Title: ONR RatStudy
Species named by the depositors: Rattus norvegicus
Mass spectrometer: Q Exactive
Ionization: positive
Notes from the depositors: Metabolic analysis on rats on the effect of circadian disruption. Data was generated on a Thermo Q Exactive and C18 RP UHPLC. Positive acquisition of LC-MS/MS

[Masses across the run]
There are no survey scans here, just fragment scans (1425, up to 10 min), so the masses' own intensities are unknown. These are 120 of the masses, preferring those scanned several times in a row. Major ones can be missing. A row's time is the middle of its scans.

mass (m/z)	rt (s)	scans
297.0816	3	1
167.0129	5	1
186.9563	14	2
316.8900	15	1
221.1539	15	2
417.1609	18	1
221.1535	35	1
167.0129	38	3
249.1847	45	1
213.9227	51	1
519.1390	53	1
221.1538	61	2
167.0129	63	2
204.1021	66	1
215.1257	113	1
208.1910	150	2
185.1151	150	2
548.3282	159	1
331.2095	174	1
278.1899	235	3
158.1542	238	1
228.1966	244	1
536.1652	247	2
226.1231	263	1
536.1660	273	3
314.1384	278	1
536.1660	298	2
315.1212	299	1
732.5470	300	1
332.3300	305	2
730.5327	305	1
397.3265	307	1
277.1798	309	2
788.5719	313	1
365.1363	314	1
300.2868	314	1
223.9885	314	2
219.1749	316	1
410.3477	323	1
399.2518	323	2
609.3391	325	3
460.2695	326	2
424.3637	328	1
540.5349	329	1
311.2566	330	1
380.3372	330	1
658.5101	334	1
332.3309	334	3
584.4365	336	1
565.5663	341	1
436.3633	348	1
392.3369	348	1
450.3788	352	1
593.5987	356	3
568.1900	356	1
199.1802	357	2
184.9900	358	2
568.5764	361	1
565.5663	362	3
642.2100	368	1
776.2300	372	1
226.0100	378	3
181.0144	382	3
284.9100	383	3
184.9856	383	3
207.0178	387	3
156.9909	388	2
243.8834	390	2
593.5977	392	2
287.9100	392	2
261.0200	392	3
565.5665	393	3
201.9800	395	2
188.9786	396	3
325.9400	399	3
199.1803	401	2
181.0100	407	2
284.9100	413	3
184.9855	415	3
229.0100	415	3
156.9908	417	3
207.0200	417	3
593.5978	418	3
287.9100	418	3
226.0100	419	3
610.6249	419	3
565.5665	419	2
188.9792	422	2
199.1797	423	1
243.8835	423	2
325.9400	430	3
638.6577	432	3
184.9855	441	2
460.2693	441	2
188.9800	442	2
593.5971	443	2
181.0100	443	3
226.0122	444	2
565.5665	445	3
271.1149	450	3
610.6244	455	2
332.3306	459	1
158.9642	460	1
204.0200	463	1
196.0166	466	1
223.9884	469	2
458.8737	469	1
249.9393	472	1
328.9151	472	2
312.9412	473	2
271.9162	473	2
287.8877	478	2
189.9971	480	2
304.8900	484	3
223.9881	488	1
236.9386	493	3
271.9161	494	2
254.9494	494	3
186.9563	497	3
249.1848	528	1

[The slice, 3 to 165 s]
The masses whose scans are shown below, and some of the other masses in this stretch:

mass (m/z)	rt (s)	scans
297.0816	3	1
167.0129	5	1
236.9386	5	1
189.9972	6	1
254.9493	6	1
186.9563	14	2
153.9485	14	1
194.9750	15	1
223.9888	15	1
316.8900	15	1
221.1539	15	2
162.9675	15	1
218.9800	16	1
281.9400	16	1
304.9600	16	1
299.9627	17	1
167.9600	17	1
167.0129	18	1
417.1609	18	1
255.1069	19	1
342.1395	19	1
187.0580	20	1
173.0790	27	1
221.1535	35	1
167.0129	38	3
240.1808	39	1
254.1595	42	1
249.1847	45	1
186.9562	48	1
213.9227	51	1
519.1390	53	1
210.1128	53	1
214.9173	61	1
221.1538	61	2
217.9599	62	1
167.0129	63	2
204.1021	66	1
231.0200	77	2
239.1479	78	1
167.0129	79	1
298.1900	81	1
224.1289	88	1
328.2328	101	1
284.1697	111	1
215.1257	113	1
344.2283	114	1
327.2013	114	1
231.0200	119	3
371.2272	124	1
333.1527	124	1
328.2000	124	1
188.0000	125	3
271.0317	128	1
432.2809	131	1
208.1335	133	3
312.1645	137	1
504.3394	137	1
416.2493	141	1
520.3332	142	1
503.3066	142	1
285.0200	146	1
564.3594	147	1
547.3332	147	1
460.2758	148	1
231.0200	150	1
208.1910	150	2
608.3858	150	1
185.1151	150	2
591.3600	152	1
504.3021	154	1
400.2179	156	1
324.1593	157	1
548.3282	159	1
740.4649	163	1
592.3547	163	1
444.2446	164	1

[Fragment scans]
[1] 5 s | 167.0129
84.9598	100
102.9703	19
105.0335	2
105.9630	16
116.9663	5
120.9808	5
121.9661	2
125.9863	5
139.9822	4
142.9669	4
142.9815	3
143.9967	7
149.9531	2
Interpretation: Likely inorganic or metal-containing ion.

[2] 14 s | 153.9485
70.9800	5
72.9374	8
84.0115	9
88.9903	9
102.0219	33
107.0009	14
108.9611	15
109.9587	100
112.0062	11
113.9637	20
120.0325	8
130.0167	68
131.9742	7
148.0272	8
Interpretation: Likely inorganic or metal-containing ion.

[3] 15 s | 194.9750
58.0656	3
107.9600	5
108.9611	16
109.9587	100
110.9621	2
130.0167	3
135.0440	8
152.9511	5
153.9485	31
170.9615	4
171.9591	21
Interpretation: Likely inorganic or metal-containing ion.

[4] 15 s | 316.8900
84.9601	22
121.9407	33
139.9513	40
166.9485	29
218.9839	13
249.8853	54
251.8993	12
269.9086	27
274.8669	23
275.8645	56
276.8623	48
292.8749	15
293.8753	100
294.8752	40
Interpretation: Likely inorganic or metal-containing ion.

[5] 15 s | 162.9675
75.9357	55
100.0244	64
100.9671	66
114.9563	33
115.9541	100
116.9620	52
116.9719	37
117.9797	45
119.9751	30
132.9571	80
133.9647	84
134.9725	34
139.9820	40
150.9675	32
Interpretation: Likely inorganic or metal-containing ion.

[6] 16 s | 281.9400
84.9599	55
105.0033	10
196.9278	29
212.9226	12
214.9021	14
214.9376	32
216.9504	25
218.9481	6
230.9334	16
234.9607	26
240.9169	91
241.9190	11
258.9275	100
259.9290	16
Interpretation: Likely inorganic or metal-containing ion.

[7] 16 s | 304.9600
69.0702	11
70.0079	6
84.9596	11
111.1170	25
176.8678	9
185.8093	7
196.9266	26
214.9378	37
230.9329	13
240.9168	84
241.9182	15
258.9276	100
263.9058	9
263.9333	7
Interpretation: Likely inorganic or metal-containing ion.

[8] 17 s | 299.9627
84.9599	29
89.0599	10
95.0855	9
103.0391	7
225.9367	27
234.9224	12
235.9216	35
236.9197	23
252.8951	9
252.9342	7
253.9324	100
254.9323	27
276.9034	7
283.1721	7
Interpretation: Fragments with one fitting formula: 95.0855 C7H11+, 89.0599 C4H9O2+.

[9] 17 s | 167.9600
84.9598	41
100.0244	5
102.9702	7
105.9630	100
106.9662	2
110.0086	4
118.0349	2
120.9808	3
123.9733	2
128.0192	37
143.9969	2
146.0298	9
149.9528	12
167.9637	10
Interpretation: Likely inorganic or metal-containing ion.

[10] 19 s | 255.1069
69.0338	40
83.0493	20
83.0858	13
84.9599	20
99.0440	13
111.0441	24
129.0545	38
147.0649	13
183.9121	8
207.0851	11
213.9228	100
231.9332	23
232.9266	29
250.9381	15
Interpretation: Tentative composition C9H19O8+. Much of the strong signal is not assigned to this ion.

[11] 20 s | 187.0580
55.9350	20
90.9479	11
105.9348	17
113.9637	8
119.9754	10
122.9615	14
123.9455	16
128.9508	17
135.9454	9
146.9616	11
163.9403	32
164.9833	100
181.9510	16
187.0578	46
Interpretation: Composition C6H12NaO5+; not identified further. This ion alone may not settle the call. Much of the strong signal is not assigned to this ion.

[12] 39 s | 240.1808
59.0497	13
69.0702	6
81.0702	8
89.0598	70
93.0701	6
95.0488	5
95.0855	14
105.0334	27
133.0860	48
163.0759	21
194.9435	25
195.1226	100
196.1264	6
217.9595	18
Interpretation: Tentatively 3,6,9,12-Tetraoxatetradecan-1-ol, CCOCCOCCOCCOCCO (C10H22O5, [M+NH4]+). Class: Organooxygen compounds. This scan alone may not settle the call.
Possible structures for C10H22O5 [M+NH4]+ (probability): 3,6,9,12-Tetraoxatetradecan-1-ol, CCOCCOCCOCCOCCO (0.55) | none of these (0.45)
Assigned peaks: 59.0497 = C3H7O+ | 69.0702 = C5H9+ | 81.0702 = C6H9+ | 89.0598 = C4H9O2+ | 93.0701 = C7H9+ | 95.0488 = C6H7O+ | 95.0855 = C7H11+ | 195.1226 = C8H19O5+ (C2H7N lost)

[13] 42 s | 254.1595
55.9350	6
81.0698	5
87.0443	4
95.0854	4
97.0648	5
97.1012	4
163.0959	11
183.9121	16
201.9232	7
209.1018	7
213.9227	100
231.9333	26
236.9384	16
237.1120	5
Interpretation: Likely inorganic or metal-containing ion.

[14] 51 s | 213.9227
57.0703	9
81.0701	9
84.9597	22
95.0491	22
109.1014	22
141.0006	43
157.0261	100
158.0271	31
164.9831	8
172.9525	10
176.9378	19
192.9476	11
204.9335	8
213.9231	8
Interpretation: No confident match or formula.

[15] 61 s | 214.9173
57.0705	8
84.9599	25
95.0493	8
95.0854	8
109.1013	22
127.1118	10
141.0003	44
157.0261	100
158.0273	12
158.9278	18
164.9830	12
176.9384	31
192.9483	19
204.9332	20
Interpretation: Unknown.

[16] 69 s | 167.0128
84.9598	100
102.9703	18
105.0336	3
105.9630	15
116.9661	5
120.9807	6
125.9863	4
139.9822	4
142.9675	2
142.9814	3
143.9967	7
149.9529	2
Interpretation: Likely inorganic or metal-containing ion.

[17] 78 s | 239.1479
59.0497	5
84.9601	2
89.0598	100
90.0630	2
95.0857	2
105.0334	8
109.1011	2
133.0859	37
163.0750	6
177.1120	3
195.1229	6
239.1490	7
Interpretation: Tentatively pentaethylene glycol, OCCOCCOCCOCCOCCO (C10H22O6, [M+H]+). Class: Organooxygen compounds.
Possible structures for C10H22O6 [M+H]+ (probability): pentaethylene glycol, OCCOCCOCCOCCOCCO (0.64) | none of these (0.36)
Assigned peaks: 59.0497 = C3H7O+ | 89.0598 = C4H9O2+ | 105.0334 = C7H5O+ | 133.0859 = C6H13O3+ | 195.1229 = C8H19O5+ (C2H4O lost) | 239.1490 = C10H23O6+ precursor

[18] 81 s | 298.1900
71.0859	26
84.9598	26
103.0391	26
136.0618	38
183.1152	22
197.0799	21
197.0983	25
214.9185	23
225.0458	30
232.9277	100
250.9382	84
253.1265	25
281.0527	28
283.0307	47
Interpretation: Fragments with one fitting formula: 71.0859 C5H11+.

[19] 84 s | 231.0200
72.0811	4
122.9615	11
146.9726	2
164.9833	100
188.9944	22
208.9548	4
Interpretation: Likely inorganic or metal-containing ion.

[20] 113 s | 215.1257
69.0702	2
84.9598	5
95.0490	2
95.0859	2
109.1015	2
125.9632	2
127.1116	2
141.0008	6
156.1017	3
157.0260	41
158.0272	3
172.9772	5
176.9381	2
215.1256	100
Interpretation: Tentative composition C9H20NaO4+. This spectrum alone may not be enough to confirm it.

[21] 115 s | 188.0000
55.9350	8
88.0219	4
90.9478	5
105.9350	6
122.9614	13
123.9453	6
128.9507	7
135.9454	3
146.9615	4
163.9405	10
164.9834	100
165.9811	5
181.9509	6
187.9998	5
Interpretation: Likely inorganic or metal-containing ion.

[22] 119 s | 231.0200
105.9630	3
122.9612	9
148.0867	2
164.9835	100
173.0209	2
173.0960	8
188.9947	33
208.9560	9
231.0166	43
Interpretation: Likely inorganic or metal-containing ion.

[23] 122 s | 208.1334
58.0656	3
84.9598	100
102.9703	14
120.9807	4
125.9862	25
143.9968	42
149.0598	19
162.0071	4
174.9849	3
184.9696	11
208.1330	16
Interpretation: Tentative composition C12H18NO2+. Much of the strong signal is not assigned to this ion.

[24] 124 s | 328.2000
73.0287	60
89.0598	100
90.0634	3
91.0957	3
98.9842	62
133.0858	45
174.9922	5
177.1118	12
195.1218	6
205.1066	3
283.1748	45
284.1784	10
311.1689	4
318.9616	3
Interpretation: Fragments with one fitting formula: 89.0598 C4H9O2+, 73.0287 C3H5O2+.

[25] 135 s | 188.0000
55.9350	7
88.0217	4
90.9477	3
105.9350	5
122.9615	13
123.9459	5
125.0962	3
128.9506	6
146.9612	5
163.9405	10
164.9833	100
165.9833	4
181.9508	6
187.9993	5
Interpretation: Likely inorganic or metal-containing ion.

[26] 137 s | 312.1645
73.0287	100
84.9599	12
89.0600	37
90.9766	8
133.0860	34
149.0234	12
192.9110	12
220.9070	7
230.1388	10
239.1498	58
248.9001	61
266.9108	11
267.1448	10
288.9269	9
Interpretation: Fragments with one fitting formula: 89.0600 C4H9O2+, 73.0287 C3H5O2+.

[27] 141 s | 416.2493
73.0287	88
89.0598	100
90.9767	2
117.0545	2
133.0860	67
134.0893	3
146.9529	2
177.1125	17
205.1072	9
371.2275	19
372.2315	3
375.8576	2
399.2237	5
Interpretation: Ion C17H38NO10+, likely [M+NH4]+ of C17H34O10; structure open. Class: Carboxylic acids and derivatives.
Possible structures for C17H34O10 [M+NH4]+ (probability): O=COCCOCCOCCOCCOCCOCCOCCOCCO (in silico) (0.21) | none of these (0.79)
Assigned peaks: 73.0287 = C3H5O2+ | 89.0598 = C4H9O2+ | 133.0860 = C6H13O3+ | 177.1125 = C8H17O4+ | 205.1072 = C9H17O5+ | 371.2275 = C16H35O9+ (CH3NO lost) | 399.2237 = C17H35O10+ (NH3 lost)

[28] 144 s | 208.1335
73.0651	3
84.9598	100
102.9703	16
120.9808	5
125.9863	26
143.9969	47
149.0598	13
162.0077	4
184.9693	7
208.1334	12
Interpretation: Tentative composition C12H18NO2+. Much of the strong signal is not assigned to this ion.

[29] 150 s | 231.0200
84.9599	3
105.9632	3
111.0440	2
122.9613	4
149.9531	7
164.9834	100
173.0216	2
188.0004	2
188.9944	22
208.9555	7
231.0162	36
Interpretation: Likely inorganic or metal-containing ion.

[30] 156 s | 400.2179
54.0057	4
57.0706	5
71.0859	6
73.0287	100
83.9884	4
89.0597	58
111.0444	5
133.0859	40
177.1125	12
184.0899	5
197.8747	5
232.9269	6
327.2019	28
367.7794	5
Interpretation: Tentative composition C16H34NO10+.
Possible structures for C16H30O10 [M+NH4]+ (probability): O=C(O)CCOCCOCCOCCOCCOCCOCCC(=O)O (0.38) | O=COCCOCCOCCOCCOCCOCCOCCOC=O (in silico) (0.03) | none of these (0.59)
Assigned peaks: 57.0706 = C4H9+ | 71.0859 = C5H11+ | 73.0287 = C3H5O2+ | 89.0597 = C4H9O2+ | 111.0444 = C6H7O2+ | 133.0859 = C6H13O3+ | 177.1125 = C8H17O4+ | 327.2019 = C14H31O8+ (C2H3NO2 lost)

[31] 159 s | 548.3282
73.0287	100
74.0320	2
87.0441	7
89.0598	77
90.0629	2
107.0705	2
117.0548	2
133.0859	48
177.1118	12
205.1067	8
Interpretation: Ion C23H50NO13+, likely [M+NH4]+ of C23H46O13; structure open. Class: Carboxylic acids and derivatives.
Possible structures for C23H46O13 [M+NH4]+ (probability): O=COCCOCCOCCOCCOCCOCCOCCOCCOCCOCCOCCO (in silico) (0.20) | none of these (0.80)
Assigned peaks: 73.0287 = C3H5O2+ | 87.0441 = C4H7O2+ | 89.0598 = C4H9O2+ | 133.0859 = C6H13O3+ | 177.1118 = C8H17O4+ | 205.1067 = C9H17O5+

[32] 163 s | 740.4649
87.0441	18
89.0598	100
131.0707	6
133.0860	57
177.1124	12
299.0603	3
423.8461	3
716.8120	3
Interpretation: [M+NH4]+ of C32H66O17, probably HO-PEG16-OH, OCCOCCOCCOCCOCCOCCOCCOCCOCCOCCOCCOCCOCCOCCOCCOCCO. Class: Organooxygen compounds.
Possible structures for C32H66O17 [M+NH4]+ (probability): HO-PEG16-OH, OCCOCCOCCOCCOCCOCCOCCOCCOCCOCCOCCOCCOCCOCCOCCOCCO (0.84) | none of these (0.16)
Assigned peaks: 87.0441 = C4H7O2+ | 89.0598 = C4H9O2+ from *CCOCCO | 131.0707 = C6H11O3+ | 133.0860 = C6H13O3+ from *CCOCCOCCO | 177.1124 = C8H17O4+ from *CCOCCOCCOCCO

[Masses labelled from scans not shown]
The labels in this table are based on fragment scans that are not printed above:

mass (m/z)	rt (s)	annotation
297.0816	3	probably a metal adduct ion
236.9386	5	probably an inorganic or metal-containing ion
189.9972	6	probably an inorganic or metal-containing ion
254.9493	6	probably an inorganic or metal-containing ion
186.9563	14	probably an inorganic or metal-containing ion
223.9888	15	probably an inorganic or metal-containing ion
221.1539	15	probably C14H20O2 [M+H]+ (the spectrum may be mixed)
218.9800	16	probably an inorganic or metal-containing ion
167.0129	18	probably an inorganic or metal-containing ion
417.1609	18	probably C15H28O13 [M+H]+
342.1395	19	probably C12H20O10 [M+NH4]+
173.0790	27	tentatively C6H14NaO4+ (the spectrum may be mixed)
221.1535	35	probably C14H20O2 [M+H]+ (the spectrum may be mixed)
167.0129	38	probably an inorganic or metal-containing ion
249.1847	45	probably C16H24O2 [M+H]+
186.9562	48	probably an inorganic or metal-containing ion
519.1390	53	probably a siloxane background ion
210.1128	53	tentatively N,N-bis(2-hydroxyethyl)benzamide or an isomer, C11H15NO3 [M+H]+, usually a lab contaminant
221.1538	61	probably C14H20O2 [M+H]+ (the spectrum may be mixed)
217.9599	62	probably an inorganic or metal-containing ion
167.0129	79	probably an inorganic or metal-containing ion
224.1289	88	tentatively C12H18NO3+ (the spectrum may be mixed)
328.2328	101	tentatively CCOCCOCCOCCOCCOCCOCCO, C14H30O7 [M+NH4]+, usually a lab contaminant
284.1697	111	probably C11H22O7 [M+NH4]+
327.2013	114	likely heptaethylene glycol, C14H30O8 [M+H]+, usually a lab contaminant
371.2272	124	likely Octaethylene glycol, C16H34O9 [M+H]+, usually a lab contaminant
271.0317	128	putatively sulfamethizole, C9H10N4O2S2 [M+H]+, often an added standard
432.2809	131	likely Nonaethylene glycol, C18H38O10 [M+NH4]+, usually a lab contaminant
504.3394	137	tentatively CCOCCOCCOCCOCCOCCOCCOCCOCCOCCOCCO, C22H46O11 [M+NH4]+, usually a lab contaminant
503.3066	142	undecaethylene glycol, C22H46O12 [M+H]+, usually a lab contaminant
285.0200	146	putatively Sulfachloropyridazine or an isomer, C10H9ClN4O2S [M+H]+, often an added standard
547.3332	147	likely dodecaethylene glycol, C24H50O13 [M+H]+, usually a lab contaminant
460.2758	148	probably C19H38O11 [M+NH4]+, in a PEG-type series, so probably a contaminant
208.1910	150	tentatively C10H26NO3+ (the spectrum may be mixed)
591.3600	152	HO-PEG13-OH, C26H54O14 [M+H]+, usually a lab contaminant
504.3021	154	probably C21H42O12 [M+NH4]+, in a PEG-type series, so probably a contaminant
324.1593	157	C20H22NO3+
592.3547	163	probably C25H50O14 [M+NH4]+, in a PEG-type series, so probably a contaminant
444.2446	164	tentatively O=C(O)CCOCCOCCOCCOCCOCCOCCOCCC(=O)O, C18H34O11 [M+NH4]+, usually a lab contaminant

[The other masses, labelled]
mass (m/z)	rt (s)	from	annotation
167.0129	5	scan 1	probably an inorganic or metal-containing ion
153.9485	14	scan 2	probably an inorganic or metal-containing ion
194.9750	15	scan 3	probably an inorganic or metal-containing ion
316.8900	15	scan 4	probably an inorganic or metal-containing ion
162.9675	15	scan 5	probably an inorganic or metal-containing ion
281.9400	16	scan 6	probably an inorganic or metal-containing ion
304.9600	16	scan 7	probably an inorganic or metal-containing ion
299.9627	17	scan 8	not assigned
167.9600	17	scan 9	probably an inorganic or metal-containing ion
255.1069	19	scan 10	tentatively C9H19O8+ (the spectrum may be mixed)
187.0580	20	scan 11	probably C6H12NaO5+ (the spectrum may be mixed)
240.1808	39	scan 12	tentatively 3,6,9,12-Tetraoxatetradecan-1-ol, C10H22O5 [M+NH4]+, usually a lab contaminant
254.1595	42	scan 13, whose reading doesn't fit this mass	not assigned
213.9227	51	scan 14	not assigned
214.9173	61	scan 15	not assigned
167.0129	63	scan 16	probably an inorganic or metal-containing ion
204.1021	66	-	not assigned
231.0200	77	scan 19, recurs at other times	probably an inorganic or metal-containing ion (perhaps background, or a peak's tail)
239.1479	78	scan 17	tentatively pentaethylene glycol, C10H22O6 [M+H]+, usually a lab contaminant
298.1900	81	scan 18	not assigned
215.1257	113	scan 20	tentatively C9H20NaO4+
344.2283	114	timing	probably [M+NH4]+ of the molecule that gives 327.2013 (likely heptaethylene glycol), usually a lab contaminant
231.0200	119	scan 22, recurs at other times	probably an inorganic or metal-containing ion (perhaps background, or a peak's tail)
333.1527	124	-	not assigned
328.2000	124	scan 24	not assigned
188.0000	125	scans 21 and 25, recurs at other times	probably an inorganic or metal-containing ion (perhaps background, or a peak's tail)
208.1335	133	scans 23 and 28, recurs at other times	tentatively C12H18NO2+ (the spectrum may be mixed) (perhaps background, or a peak's tail)
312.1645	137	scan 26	not assigned
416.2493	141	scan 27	probably C17H34O10 [M+NH4]+, in a PEG-type series, so probably a contaminant
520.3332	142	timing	probably [M+NH4]+ of the molecule that gives 503.3066 (undecaethylene glycol), usually a lab contaminant
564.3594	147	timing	probably [M+NH4]+ of the molecule that gives 547.3332 (likely dodecaethylene glycol), usually a lab contaminant
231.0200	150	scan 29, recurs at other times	probably an inorganic or metal-containing ion (perhaps background, or a peak's tail)
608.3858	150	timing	probably [M+NH4]+ of the molecule that gives 591.3600 (HO-PEG13-OH), usually a lab contaminant
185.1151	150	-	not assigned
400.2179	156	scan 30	tentatively C16H34NO10+
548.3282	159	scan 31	probably C23H46O13 [M+NH4]+, in a PEG-type series, so probably a contaminant
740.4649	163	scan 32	likely HO-PEG16-OH, C32H66O17 [M+NH4]+, usually a lab contaminant

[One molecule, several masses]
- At 114 s, 2 masses probably come from one molecule, likely heptaethylene glycol (C14H30O8), usually a lab contaminant: 327.2013 [M+H]+ and 344.2283 [M+NH4]+.
- At 142 s, 2 masses probably come from one molecule, undecaethylene glycol (C22H46O12), usually a lab contaminant: 503.3066 [M+H]+ and 520.3332 [M+NH4]+.
- At 147 s, 2 masses probably come from one molecule, likely dodecaethylene glycol (C24H50O13), usually a lab contaminant: 547.3332 [M+H]+ and 564.3594 [M+NH4]+.
- At 152 s, 2 masses probably come from one molecule, HO-PEG13-OH (C26H54O14), usually a lab contaminant: 591.3600 [M+H]+ and 608.3858 [M+NH4]+.